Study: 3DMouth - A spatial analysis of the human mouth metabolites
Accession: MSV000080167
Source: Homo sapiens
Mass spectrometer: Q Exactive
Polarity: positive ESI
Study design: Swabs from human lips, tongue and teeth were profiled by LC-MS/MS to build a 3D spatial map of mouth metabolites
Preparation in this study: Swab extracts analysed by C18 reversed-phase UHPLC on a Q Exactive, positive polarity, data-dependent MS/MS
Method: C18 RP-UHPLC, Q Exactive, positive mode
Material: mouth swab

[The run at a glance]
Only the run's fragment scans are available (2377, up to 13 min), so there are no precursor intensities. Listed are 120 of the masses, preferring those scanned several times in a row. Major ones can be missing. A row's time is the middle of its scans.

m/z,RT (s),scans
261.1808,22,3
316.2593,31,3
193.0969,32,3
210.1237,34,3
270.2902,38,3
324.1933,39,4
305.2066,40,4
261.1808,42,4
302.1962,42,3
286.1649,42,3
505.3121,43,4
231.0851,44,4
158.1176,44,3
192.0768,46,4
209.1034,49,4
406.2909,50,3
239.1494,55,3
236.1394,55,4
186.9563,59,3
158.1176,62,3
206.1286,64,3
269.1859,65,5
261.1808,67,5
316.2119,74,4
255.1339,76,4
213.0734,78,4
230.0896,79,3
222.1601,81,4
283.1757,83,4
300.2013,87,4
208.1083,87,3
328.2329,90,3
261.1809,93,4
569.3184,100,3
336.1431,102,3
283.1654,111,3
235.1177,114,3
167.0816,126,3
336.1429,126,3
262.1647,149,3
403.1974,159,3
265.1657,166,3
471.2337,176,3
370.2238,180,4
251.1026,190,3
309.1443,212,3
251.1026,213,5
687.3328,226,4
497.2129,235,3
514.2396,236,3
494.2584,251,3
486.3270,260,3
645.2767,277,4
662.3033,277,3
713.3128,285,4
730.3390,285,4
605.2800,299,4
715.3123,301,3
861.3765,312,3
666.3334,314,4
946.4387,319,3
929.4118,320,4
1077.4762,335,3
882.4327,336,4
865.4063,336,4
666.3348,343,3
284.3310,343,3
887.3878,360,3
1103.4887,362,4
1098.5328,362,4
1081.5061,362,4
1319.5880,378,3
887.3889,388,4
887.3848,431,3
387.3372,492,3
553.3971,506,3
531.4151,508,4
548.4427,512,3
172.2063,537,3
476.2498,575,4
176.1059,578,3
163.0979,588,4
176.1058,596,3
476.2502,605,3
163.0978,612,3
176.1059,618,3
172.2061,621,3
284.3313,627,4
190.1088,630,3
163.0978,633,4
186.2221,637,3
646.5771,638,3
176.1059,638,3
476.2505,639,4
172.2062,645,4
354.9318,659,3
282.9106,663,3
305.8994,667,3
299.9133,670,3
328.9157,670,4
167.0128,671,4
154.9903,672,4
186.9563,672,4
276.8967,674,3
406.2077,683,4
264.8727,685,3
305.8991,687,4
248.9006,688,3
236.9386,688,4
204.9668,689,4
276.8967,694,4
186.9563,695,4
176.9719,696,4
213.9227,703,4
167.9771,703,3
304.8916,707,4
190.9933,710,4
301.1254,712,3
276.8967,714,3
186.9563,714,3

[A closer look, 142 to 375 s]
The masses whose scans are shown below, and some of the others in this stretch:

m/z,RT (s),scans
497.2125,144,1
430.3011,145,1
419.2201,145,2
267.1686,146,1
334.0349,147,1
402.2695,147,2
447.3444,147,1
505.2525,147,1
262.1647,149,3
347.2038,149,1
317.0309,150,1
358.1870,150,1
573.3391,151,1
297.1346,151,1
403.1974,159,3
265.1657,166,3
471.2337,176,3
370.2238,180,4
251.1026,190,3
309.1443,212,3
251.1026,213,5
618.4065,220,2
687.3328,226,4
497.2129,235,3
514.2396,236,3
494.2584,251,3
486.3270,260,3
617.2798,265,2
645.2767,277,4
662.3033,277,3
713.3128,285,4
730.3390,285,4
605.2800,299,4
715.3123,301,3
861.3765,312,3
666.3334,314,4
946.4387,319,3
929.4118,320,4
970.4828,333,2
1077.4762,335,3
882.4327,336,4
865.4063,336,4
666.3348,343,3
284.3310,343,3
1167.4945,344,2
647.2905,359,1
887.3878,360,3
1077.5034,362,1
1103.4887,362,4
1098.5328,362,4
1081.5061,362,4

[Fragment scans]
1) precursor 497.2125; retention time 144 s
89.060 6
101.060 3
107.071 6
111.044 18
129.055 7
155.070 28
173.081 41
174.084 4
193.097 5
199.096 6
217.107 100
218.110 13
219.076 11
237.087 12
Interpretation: Likely magnesium adduct ion: MgC17H37N4O9S+. A better scan would help confirm this. Confidence 0.80.

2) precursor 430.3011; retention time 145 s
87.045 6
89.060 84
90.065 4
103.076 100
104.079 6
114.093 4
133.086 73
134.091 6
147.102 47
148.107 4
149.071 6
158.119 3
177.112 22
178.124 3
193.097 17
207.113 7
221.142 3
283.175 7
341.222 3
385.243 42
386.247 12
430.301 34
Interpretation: Precursor loses C2H7N to 385.243. Low-mass fragments fit 89.060 C4H9O2+, 87.045 C4H7O2+. Often a marker: 89.060 (polyethylene glycol unit); isomers are possible. Formula: undetermined. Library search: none.

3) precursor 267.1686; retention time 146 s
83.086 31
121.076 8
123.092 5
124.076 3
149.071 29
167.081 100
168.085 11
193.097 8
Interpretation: Tentative composition C14H23N2O3+. Confidence 0.86.
Peak formulas, by exact mass: 83.086 = C6H11+ loss of C8H12N2O3; 121.076 = C7H9N2+ loss of C7H14O3; 123.092 = C7H11N2+ loss of C7H12O3; 149.071 = C8H9N2O+ loss of C6H14O2; 167.081 = C8H11N2O2+ loss of C6H12O; 193.097 = C10H13N2O2+ loss of C4H10O

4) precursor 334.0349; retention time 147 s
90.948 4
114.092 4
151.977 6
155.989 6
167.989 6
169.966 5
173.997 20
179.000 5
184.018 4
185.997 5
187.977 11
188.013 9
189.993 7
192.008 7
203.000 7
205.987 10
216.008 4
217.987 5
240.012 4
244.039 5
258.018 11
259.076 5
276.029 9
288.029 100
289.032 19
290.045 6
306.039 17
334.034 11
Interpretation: Likely iron adduct ion: FeC11H18O8+. Confidence 0.80.

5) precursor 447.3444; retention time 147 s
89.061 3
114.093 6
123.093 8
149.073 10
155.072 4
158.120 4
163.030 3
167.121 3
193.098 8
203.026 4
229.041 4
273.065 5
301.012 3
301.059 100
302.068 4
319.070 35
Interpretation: Low-mass fragments fit 123.093 C7H11N2+, 114.093 C6H12NO+. Formula: undetermined. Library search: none.

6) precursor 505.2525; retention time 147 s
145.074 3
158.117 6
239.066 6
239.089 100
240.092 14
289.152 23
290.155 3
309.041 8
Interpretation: Candidate ion formulas, none certain: C24H38N2NaO8+, score 0.17. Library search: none.

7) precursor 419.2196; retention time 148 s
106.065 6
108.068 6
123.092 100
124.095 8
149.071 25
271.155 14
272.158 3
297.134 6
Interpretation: [M+H]+ of C23H26N6O2; a weak lead is Cc1ccc(NC(=O)NC(C)c2ccccn2)cc1NC(=O)NC(C)c1ccccn1 or something close to it. Confidence 0.51. Class: Benzene and substituted derivatives.
Peak formulas, by exact mass: 106.065 = C7H8N+; 123.092 = C7H11N2+; 149.071 = C8H9N2O+; 271.155 = C15H19N4O+ loss of C8H8N2O; 297.134 = C16H17N4O2+ loss of C7H10N2

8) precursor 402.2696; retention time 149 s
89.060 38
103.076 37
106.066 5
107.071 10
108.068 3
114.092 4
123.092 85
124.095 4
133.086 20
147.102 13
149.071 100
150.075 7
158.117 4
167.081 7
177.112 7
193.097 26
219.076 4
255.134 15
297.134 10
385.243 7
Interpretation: Ion C17H40NO9+, likely [M+NH4]+ of C17H36O9; structure open. Much of the strong signal is not assigned to this ion.

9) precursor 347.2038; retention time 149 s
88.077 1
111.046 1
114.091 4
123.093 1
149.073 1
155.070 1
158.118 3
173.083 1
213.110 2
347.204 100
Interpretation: Low-mass fragments fit 123.093 C7H11N2+. Candidate ion formulas, none certain: C13H27N6O5+, score 0.37. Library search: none.

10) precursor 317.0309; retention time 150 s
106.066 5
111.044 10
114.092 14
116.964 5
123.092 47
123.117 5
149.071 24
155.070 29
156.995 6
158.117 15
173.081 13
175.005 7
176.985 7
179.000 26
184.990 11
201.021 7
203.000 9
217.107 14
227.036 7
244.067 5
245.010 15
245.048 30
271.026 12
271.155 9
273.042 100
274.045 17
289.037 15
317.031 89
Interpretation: Precursor loses CO to 289.037, CO2 to 273.042, CH2O2 to 271.026, C5H8O4 to 184.990. Low-mass fragments fit 106.066 C7H8N+. Formula: undetermined. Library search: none.

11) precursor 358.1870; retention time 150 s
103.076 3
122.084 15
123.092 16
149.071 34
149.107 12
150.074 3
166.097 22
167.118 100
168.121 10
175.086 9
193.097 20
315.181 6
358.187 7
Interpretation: Ion C18H24N5O3+, likely [M+H]+ of C18H23N5O3; structure open. Confidence 0.86.
Peak formulas, by exact mass: 122.084 = C7H10N2+•; 123.092 = C7H11N2+; 149.071 = C8H9N2O+; 149.107 = C9H13N2+; 166.097 = C8H12N3O+ loss of C10H12N2O2; 167.118 = C9H15N2O+ loss of C9H9N3O2; 175.086 = C10H11N2O+ loss of C8H13N3O2; 193.097 = C10H13N2O2+ loss of C8H11N3O; 315.181 = C17H23N4O2+ loss of HNCO; 358.187 = C18H24N5O3+ precursor

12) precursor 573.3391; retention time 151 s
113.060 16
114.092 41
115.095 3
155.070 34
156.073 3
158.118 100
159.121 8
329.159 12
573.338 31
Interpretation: Candidate ion formulas, none certain: C28H49N2O10+, score 0.13. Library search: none.

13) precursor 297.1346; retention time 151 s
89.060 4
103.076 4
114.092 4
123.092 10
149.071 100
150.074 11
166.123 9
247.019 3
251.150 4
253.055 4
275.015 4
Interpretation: Tentative composition C15H21O6+. Possibly formed in the source. Much of the strong signal is not assigned to this ion.

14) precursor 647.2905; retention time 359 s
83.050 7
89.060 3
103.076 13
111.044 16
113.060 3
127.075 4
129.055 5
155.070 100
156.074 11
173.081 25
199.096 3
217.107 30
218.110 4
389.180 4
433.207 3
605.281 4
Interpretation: Candidate ion formulas, none certain: C30H47O15+, score 0.39. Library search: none.

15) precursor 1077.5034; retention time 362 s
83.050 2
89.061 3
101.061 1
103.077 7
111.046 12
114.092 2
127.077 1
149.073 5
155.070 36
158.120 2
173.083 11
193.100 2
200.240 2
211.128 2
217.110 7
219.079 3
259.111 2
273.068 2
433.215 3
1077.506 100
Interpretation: Low-mass fragments fit 114.092 C6H12NO+, 103.077 C5H11O2+, 89.061 C4H9O2+, 83.050 C5H7O+. Formula: undetermined. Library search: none.

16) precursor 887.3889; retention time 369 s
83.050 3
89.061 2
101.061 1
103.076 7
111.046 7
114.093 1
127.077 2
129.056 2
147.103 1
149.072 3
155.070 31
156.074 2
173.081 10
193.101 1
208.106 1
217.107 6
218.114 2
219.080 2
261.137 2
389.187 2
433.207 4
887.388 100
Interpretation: Ion C40H64NaO20+, likely [M+Na]+ of C40H64O20; structure open. This ion alone may not settle the call. Confidence 0.83.
Peak formulas, by exact mass: 83.050 = C5H7O+; 89.061 = C4H9O2+; 101.061 = C5H9O2+; 103.076 = C5H11O2+; 129.056 = C6H9O3+; 147.103 = C7H15O3+; 887.388 = C40H64NaO20+ precursor

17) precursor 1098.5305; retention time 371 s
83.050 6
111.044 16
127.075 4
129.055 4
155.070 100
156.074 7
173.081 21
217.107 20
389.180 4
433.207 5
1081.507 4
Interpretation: Ion C50H84NO25+, likely [M+NH4]+ of C50H80O25; structure open. Confidence 0.75.
Peak formulas, by exact mass: 83.050 = C5H7O+; 111.044 = C6H7O2+; 127.075 = C7H11O2+; 129.055 = C6H9O3+; 217.107 = C10H17O5+; 433.207 = C20H33O10+; 1081.507 = C50H81O25+ loss of NH3

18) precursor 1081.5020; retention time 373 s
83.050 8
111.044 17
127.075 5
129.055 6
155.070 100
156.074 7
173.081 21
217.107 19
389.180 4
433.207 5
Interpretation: Elutes with scan 17, and the two masses fit one molecule, C50H80O25, as [M+NH4]+ there and [M+H]+ here. The ion is then C50H81O25+.
Peak formulas, by exact mass: 83.050 = C5H7O+; 111.044 = C6H7O2+; 127.075 = C7H11O2+; 129.055 = C6H9O3+; 217.107 = C10H17O5+; 433.207 = C20H33O10+

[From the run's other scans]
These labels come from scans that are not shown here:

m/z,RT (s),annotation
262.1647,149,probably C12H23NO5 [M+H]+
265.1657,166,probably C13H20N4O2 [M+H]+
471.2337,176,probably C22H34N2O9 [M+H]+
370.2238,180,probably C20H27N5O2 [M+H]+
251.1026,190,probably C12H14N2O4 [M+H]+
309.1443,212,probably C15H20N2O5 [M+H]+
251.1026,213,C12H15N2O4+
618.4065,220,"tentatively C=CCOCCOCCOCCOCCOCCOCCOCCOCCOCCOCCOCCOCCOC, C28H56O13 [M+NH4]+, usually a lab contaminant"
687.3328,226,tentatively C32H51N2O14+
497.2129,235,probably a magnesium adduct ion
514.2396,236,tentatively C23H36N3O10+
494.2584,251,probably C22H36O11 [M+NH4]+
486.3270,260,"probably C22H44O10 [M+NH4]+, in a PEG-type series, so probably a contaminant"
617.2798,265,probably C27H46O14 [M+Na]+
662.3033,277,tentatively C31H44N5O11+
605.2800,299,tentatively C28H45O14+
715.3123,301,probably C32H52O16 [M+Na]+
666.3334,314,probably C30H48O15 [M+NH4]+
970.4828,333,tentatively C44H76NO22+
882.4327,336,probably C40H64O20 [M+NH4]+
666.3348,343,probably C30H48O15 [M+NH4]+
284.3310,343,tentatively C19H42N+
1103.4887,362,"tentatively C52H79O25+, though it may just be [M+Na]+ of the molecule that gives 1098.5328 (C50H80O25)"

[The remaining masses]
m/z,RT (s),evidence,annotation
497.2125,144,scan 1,probably a magnesium adduct ion
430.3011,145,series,"probably an ethoxylated polymer, one of a series 44.026 Da apart in neutral mass"
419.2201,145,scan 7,"tentatively Cc1ccc(NC(=O)NC(C)c2ccccn2)cc1NC(=O)NC(C)c1ccccn1 or an isomer, C23H26N6O2 [M+H]+"
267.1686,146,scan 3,tentatively C14H23N2O3+
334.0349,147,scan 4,probably an iron adduct ion
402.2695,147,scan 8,"probably C17H36O9 [M+NH4]+ (the spectrum may be mixed), in a PEG-type series, so probably a contaminant"
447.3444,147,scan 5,not assigned
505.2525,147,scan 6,not assigned
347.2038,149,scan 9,not assigned
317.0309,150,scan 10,not assigned
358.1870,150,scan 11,probably C18H23N5O3 [M+H]+
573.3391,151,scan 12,not assigned
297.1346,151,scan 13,tentatively C15H21O6+ (the spectrum may be mixed)
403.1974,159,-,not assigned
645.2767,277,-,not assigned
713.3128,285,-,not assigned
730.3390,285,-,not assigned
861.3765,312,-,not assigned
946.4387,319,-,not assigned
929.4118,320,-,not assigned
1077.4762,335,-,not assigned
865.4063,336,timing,probably [M+H]+ of the molecule that gives 882.4327 (C40H64O20)
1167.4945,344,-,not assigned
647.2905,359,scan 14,not assigned
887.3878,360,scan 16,probably C40H64O20 [M+Na]+
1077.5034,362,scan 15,not assigned
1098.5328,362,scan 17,probably C50H80O25 [M+NH4]+
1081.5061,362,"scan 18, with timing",probably [M+H]+ of the molecule that gives 1098.5328 (C50H80O25)

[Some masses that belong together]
- At 336 s, 2 masses probably come from one molecule, C40H64O20: 882.4327 [M+NH4]+ and 865.4063 [M+H]+.
- At 362 s, 2 masses probably come from one molecule, C50H80O25: 1098.5328 [M+NH4]+ and 1081.5061 [M+H]+.